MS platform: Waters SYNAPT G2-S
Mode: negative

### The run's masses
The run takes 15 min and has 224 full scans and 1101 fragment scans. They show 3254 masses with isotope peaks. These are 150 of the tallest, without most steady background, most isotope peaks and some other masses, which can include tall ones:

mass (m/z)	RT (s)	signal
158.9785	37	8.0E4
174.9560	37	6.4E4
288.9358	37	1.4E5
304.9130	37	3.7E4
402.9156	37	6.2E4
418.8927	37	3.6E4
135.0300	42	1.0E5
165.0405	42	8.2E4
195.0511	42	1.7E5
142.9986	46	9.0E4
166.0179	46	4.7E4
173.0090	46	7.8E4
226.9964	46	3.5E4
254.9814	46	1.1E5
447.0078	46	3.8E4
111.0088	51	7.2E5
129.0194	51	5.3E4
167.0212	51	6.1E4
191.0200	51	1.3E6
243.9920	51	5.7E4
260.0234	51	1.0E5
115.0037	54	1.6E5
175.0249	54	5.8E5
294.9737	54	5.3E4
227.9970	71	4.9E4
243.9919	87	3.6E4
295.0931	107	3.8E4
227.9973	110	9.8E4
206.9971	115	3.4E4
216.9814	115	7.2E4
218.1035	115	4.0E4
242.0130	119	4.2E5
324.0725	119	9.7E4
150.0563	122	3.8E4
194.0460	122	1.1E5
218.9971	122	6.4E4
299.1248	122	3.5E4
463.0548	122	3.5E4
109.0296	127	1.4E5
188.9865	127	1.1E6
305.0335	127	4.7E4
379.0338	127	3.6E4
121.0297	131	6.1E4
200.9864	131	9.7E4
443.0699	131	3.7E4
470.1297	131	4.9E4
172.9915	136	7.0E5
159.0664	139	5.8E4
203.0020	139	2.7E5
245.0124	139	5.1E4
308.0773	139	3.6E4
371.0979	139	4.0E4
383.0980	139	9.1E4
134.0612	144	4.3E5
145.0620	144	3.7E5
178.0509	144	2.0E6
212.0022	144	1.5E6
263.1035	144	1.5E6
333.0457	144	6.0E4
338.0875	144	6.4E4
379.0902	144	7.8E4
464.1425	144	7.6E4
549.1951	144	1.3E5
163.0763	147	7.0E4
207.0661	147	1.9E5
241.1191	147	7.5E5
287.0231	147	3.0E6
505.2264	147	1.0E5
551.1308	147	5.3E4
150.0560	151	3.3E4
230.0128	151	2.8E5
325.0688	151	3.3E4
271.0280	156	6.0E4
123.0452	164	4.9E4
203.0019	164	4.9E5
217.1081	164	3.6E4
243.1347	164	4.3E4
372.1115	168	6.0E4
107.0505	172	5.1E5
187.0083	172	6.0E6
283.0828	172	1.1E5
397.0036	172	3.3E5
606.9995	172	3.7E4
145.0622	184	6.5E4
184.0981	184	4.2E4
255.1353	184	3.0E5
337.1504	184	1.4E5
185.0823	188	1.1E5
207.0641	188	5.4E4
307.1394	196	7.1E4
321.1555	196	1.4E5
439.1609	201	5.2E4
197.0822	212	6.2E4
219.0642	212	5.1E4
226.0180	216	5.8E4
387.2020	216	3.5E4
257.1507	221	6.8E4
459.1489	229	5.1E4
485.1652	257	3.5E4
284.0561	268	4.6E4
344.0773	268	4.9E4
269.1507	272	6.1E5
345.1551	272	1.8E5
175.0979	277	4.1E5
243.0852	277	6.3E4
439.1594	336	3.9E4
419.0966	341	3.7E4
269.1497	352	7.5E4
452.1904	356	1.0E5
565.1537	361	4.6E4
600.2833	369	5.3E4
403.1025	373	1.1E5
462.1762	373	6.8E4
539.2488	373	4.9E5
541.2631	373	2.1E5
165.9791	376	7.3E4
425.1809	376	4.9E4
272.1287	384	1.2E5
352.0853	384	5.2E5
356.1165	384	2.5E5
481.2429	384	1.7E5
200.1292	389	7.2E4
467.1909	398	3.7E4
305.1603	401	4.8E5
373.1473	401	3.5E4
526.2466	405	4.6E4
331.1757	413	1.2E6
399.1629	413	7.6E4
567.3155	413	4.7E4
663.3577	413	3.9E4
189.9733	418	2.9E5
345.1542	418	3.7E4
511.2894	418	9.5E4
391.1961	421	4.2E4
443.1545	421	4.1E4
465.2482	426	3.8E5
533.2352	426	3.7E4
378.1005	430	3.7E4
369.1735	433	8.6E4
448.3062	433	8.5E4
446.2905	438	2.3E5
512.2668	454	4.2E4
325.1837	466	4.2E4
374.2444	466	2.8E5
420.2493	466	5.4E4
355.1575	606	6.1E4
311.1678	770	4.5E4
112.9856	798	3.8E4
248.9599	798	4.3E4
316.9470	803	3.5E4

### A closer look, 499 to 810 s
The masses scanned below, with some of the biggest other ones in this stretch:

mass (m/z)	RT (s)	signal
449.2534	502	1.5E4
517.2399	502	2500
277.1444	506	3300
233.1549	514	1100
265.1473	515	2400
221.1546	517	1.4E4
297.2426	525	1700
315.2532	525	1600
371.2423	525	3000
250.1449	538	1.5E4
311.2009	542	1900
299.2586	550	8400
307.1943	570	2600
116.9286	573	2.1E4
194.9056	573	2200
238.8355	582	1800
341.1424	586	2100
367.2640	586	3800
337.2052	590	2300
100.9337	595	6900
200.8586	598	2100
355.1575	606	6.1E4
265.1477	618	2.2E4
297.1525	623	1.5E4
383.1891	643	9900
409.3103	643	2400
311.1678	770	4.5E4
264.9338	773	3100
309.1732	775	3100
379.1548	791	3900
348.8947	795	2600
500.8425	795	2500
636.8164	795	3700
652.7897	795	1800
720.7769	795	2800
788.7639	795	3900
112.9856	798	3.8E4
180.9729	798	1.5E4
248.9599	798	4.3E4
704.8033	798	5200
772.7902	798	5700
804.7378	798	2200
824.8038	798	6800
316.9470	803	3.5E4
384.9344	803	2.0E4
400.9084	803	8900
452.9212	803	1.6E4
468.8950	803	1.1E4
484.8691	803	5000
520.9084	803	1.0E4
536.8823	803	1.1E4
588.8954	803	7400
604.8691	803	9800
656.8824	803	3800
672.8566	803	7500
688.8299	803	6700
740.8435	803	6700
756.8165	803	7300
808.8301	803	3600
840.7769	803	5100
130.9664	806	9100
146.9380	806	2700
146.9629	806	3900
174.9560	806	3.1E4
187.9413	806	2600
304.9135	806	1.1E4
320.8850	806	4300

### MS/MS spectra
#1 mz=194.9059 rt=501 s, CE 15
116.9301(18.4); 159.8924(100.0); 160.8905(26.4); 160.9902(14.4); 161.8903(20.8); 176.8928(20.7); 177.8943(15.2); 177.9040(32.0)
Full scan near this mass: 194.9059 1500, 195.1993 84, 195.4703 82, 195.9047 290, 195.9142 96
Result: Reads as inorganic or metal-containing ion. (p = 0.80)

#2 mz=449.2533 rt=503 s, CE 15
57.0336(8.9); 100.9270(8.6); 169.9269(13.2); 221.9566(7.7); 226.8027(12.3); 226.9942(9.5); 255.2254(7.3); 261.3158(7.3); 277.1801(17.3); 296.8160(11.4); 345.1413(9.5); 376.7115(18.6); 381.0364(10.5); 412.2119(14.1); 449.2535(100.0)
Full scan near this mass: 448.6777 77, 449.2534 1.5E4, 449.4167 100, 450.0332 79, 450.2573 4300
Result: Tentative composition C25H37O7-. A better scan would help confirm this.

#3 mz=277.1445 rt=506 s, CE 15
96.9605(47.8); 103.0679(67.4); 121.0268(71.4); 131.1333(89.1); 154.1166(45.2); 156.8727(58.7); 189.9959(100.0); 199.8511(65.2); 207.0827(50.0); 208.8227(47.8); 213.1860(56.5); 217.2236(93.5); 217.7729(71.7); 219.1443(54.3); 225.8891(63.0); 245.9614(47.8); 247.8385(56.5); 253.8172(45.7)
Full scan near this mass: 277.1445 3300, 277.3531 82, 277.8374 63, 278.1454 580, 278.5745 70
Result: Composition C16H21O4-; not identified further. A better scan would help confirm this. Much of the strong signal is not assigned to this ion.

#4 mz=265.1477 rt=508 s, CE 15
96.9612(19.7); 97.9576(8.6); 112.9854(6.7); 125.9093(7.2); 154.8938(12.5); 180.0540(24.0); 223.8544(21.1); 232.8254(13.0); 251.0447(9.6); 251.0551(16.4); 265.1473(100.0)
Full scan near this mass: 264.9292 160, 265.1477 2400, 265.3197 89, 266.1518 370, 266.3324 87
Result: Tentative composition C12H25O4S-. A better scan would help confirm this.

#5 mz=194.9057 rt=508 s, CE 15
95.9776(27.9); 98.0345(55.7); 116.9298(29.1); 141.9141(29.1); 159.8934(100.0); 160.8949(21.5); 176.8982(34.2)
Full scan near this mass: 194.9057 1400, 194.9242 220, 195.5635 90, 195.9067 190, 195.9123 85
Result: Reads as inorganic or metal-containing ion. (p = 0.80)

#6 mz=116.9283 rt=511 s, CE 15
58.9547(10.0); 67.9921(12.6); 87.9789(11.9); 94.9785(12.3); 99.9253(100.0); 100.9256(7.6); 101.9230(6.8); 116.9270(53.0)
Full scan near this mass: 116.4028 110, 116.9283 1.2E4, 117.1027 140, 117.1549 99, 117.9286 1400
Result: Reads as inorganic or metal-containing ion. (p = 0.80)

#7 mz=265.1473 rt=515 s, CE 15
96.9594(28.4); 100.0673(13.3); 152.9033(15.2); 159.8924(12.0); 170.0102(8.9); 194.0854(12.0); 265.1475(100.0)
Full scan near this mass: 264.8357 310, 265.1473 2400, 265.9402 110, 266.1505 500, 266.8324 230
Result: Tentative composition C12H25O4S-.

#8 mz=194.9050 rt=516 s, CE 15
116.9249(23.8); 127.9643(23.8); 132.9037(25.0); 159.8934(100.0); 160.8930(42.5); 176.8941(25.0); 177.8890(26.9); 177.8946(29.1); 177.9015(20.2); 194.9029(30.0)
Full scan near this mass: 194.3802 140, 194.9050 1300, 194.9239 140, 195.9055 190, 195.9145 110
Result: Reads as inorganic or metal-containing ion. A better scan would help confirm this. (p = 0.78) The spectrum may be mixed.

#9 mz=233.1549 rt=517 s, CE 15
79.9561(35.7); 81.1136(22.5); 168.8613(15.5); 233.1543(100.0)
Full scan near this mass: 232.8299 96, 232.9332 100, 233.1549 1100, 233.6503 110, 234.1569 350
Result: Tentative composition C15H21O2-. A better scan would help confirm this. The spectrum may be mixed.

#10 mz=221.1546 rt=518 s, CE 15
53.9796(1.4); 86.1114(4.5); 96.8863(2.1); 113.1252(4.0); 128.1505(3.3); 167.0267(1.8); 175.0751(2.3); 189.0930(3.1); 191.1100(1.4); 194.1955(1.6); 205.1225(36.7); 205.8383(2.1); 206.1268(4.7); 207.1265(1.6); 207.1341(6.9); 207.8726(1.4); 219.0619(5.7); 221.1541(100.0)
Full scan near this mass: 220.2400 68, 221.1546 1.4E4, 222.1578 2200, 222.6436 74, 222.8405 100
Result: Likely formula C14H22O2 ([M-H]-, ion C14H21O2-). (p = 0.91). Class: Benzene and substituted derivatives.
Ranked candidates for C14H22O2 [M-H]-: 2,5-Di-tert-butylhydroquinone, CC(C)(C)c1cc(O)c(C(C)(C)C)cc1O, p=39% | 2,6-Di-tert-butylhydroquinone, CC(C)(C)c1cc(O)cc(C(C)(C)C)c1O, p=22% | 3,5-ditert-butylbenzene-1,2-diol, CC(C)(C)c1cc(O)c(O)c(C(C)(C)C)c1, p=3% | something else, p=36%
Fragment ions: 205.1225: C13H17O2- loss of CH4 | 221.1541: C14H21O2- precursor

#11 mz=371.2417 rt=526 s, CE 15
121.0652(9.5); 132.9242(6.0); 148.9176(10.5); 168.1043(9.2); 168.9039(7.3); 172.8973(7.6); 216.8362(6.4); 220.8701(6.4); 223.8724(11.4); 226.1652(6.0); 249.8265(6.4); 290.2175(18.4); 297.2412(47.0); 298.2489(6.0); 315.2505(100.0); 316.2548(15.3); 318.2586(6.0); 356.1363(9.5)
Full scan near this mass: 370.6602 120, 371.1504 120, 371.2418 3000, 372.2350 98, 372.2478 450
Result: Composition C20H35O6-; not identified further. A better scan would help confirm this. Much of the strong signal is not assigned to this ion.

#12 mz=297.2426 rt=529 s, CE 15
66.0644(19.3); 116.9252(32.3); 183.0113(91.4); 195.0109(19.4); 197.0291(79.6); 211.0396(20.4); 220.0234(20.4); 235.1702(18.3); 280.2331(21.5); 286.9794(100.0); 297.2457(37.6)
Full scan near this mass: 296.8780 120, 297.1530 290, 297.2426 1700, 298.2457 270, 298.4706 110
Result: Comes out with scan 11, whose fragments include this mass, so it may be a piece formed before the scan. Without that clue: Tentative composition C18H33O3-. Much of the strong signal is not assigned to this ion.

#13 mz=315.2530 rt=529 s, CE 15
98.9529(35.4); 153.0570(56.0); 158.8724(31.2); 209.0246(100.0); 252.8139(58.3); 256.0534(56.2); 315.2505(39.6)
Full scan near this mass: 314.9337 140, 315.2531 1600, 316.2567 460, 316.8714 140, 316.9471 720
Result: Tentative composition C18H35O4-. This ion alone may not settle the call. Much of the strong signal is not assigned to this ion.

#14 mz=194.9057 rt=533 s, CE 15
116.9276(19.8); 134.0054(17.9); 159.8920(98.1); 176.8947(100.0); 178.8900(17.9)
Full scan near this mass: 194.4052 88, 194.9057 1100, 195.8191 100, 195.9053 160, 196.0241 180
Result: Reads as inorganic or metal-containing ion. (p = 0.80) The spectrum may be mixed.

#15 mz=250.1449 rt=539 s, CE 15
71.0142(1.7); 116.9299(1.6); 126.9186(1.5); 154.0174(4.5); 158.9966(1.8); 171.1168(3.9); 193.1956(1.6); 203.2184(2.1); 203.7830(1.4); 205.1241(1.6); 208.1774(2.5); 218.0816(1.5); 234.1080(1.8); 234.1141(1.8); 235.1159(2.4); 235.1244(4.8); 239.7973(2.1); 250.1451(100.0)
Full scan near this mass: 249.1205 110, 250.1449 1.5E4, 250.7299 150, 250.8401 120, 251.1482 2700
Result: Composition C14H20NO3-; not identified further. A better scan would help confirm this.

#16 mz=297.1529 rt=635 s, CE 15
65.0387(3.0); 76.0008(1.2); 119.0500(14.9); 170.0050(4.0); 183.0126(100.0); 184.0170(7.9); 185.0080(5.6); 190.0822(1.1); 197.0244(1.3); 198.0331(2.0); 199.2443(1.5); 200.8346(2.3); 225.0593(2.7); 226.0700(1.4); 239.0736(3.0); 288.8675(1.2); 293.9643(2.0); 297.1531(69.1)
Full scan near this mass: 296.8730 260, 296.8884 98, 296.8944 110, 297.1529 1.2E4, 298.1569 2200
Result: Likely formula C16H26O3S ([M-H]-, ion C16H25O3S-). (p = 0.97). Class: Benzene and substituted derivatives.
Ranked candidates for C16H26O3S [M-H]-: 4-decan-3-ylbenzenesulfonic acid, CCCCCCCC(CC)c1ccc(S(=O)(=O)O)cc1, p=18% | 4-decan-2-ylbenzenesulfonic acid, CCCCCCCCC(C)c1ccc(S(=O)(=O)O)cc1, p=7% | 4-decylbenzenesulfonic acid, CCCCCCCCCCc1ccc(S(=O)(=O)O)cc1, p=5% | 4-decan-5-ylbenzenesulfonic acid, CCCCCC(CCCC)c1ccc(S(=O)(=O)O)cc1, p=4% | C10-LAS, CCCCCCC(CCC)c1ccc(S(=O)(=O)O)cc1, p=4% | something else, p=62%
Fragment ions: 119.0500: C8H7O- | 183.0126: C8H7O3S- | 297.1531: C16H25O3S- precursor

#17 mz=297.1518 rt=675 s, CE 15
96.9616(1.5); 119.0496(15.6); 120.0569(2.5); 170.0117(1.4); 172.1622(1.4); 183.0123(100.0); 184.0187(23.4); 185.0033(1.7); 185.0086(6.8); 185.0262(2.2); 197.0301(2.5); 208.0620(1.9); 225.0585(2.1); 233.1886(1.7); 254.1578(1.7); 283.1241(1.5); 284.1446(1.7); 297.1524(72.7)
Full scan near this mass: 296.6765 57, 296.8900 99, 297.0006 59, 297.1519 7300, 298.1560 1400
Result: Likely formula C16H26O3S ([M-H]-, ion C16H25O3S-). (p = 0.96).
Ranked candidates for C16H26O3S [M-H]-: 4-decan-3-ylbenzenesulfonic acid, CCCCCCCC(CC)c1ccc(S(=O)(=O)O)cc1, p=18% | 4-decan-2-ylbenzenesulfonic acid, CCCCCCCCC(C)c1ccc(S(=O)(=O)O)cc1, p=7% | 4-decylbenzenesulfonic acid, CCCCCCCCCCc1ccc(S(=O)(=O)O)cc1, p=5% | 4-decan-5-ylbenzenesulfonic acid, CCCCCC(CCCC)c1ccc(S(=O)(=O)O)cc1, p=4% | C10-LAS, CCCCCCC(CCC)c1ccc(S(=O)(=O)O)cc1, p=4% | something else, p=62%
Fragment ions: 119.0496: C8H7O- | 183.0123: C8H7O3S- | 297.1524: C16H25O3S- precursor

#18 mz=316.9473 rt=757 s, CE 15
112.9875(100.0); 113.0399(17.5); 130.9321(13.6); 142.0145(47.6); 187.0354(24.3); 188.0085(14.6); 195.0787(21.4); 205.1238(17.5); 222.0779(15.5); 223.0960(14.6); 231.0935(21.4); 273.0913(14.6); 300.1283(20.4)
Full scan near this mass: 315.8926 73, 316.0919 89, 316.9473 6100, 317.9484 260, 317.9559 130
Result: No confident match or formula.

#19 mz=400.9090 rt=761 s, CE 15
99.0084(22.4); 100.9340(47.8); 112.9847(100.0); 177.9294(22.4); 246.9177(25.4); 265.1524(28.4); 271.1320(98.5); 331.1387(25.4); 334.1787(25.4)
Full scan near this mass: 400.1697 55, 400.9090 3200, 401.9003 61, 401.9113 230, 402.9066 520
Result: Reads as salt cluster ion (C6H6O12Na4K-). A better scan would help confirm this. (p = 0.94)

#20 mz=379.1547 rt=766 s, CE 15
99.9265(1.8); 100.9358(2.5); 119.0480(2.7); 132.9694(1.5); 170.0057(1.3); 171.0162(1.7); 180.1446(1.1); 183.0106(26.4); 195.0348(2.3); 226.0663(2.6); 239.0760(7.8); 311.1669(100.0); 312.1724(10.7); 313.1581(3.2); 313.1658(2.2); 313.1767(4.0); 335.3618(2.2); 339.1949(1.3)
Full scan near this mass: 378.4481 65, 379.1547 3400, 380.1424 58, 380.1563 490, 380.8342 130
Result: Tentative composition C18H28NaO5S-. This ion alone may not settle the call. (p = 0.73).
Fragment ions: 183.0106: C6H8NaO3S- | 239.0760: C12H15O3S-

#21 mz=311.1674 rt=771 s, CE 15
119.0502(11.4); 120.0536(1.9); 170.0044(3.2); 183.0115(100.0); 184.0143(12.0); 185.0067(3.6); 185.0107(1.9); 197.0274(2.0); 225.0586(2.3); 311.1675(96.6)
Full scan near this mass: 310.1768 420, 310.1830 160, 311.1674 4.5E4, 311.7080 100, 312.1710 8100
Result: Likely formula C17H28O3S ([M-H]-, ion C17H27O3S-). (p = 0.96).
Ranked candidates for C17H28O3S [M-H]-: 4-undecan-3-ylbenzenesulfonic acid, CCCCCCCCC(CC)c1ccc(S(=O)(=O)O)cc1, p=13% | 4-undecan-6-ylbenzenesulfonic acid, CCCCCC(CCCCC)c1ccc(S(=O)(=O)O)cc1, p=11% | C11-LAS, CCCCCCC(CCCC)c1ccc(S(=O)(=O)O)cc1, p=7% | 4-undecan-2-ylbenzenesulfonic acid, CCCCCCCCCC(C)c1ccc(S(=O)(=O)O)cc1, p=7% | something else, p=62%
Fragment ions: 119.0502: C8H7O- | 183.0115: C8H7O3S- | 311.1675: C17H27O3S- precursor

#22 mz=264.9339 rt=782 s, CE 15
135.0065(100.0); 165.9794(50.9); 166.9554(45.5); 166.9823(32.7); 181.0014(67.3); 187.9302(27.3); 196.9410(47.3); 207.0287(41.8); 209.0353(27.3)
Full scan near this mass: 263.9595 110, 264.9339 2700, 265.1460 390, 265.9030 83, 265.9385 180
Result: Reads as inorganic or metal-containing ion. A better scan would help confirm this. (p = 0.78)

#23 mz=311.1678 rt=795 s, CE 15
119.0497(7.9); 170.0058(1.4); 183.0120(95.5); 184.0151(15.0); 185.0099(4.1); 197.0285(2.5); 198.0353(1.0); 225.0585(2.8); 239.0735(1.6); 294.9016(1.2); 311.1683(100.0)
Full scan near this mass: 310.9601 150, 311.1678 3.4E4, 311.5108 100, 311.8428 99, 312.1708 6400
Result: Likely formula C17H28O3S ([M-H]-, ion C17H27O3S-). (p = 0.99).
Ranked candidates for C17H28O3S [M-H]-: 4-undecan-3-ylbenzenesulfonic acid, CCCCCCCCC(CC)c1ccc(S(=O)(=O)O)cc1, p=13% | 4-undecan-6-ylbenzenesulfonic acid, CCCCCC(CCCCC)c1ccc(S(=O)(=O)O)cc1, p=11% | C11-LAS, CCCCCCC(CCCC)c1ccc(S(=O)(=O)O)cc1, p=7% | 4-undecan-2-ylbenzenesulfonic acid, CCCCCCCCCC(C)c1ccc(S(=O)(=O)O)cc1, p=7% | something else, p=62%
Fragment ions: 119.0497: C8H7O- | 183.0120: C8H7O3S- | 311.1683: C17H27O3S- precursor

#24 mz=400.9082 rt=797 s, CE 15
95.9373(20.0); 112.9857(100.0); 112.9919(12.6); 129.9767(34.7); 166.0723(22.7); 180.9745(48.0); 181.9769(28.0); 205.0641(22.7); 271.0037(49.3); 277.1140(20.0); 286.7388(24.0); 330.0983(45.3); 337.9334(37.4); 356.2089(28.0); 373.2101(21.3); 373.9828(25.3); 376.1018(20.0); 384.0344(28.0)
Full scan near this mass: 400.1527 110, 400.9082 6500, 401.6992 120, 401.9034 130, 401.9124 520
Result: Reads as inorganic or metal-containing ion. A better scan would help confirm this. (p = 0.78)

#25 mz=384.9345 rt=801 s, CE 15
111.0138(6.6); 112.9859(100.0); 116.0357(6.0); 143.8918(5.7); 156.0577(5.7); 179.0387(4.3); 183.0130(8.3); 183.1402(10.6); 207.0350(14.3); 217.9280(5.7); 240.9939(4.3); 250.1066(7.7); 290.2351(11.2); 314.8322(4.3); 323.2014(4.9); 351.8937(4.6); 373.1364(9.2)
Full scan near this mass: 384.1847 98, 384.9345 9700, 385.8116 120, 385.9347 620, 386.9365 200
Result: Reads as inorganic or metal-containing ion. A better scan would help confirm this. (p = 0.78)

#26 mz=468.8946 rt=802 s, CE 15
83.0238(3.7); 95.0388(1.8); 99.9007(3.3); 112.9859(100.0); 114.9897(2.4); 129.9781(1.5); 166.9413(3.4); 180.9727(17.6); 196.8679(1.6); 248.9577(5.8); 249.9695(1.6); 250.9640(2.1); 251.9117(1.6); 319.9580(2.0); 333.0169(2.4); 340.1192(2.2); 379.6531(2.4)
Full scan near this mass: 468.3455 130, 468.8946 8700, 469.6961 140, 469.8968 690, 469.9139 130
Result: Reads as salt cluster ion (C7H3O10F6Na3K-). (p = 0.67)

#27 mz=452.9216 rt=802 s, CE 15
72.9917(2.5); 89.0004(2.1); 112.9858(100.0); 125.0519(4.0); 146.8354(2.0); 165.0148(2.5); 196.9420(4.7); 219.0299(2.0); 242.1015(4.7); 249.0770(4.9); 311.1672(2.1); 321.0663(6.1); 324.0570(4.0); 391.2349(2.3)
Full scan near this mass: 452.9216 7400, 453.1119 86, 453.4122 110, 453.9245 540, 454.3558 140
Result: Reads as inorganic or metal-containing ion. A better scan would help confirm this. (p = 0.78)

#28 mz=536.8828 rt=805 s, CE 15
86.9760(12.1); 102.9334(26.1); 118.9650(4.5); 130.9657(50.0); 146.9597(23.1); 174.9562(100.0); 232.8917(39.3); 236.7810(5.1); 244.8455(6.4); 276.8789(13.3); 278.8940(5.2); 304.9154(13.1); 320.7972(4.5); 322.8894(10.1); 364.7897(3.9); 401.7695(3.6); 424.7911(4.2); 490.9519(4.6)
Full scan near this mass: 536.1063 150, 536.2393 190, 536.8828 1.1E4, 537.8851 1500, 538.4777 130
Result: Reads as inorganic or metal-containing ion. A better scan would help confirm this. (p = 0.78)

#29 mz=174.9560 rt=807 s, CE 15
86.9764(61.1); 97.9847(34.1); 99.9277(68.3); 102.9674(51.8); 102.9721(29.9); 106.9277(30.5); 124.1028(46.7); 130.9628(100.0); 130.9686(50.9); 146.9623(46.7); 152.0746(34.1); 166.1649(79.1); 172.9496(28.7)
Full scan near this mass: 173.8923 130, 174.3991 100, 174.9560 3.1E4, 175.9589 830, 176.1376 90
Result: Reads as inorganic or metal-containing ion. A better scan would help confirm this. (p = 0.78)

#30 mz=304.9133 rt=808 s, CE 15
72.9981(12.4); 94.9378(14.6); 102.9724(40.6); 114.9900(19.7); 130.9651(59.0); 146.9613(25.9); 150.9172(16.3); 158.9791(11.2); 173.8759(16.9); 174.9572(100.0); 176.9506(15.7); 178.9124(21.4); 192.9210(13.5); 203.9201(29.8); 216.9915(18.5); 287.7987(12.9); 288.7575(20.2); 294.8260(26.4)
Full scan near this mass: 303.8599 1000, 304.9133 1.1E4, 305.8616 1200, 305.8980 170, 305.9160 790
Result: Reads as inorganic or metal-containing ion. A better scan would help confirm this. (p = 0.74)

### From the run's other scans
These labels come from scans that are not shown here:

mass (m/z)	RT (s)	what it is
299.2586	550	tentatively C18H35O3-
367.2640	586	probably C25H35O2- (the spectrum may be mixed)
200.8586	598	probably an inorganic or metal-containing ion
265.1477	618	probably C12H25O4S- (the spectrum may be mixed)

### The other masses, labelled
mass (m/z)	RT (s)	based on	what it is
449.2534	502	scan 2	tentatively C25H37O7-
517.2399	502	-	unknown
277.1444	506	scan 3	probably C16H21O4- (the spectrum may be mixed)
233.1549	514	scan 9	tentatively C15H21O2- (the spectrum may be mixed)
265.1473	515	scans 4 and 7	tentatively C12H25O4S-
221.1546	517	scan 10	probably C14H22O2 [M-H]-
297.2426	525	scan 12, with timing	C18H33O3-, probably an in-source fragment of the molecule that gives 371.2423 (C20H35O6-)
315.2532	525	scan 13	tentatively C18H35O4- (the spectrum may be mixed)
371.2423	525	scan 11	probably C20H35O6- (the spectrum may be mixed)
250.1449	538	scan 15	probably C14H20NO3-
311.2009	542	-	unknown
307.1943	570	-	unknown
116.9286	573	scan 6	probably an inorganic or metal-containing ion
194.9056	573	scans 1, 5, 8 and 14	probably an inorganic or metal-containing ion
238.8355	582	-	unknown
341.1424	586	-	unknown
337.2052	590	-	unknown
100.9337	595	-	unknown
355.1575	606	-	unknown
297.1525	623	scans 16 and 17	probably C16H26O3S [M-H]-
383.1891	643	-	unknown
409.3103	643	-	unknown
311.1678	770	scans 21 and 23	probably C17H28O3S [M-H]-
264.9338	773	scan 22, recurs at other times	probably an inorganic or metal-containing ion (perhaps background, or a peak's tail)
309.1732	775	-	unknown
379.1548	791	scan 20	tentatively C18H28NaO5S-
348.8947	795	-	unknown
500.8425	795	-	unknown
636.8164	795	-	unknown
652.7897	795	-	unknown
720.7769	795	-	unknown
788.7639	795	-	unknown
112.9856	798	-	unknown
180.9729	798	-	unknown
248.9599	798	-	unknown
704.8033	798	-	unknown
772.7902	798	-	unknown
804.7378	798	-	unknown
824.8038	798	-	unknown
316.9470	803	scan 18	unknown
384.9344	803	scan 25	probably an inorganic or metal-containing ion
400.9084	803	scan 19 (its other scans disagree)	probably a salt cluster ion
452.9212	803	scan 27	probably an inorganic or metal-containing ion
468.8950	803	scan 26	probably a salt cluster ion
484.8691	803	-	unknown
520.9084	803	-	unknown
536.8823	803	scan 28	probably an inorganic or metal-containing ion
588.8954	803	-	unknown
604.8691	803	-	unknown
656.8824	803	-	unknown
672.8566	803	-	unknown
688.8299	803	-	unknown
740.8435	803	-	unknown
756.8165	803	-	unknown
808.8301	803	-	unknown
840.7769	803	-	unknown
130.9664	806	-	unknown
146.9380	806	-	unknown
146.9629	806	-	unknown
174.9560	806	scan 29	probably an inorganic or metal-containing ion
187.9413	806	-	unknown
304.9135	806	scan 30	probably an inorganic or metal-containing ion
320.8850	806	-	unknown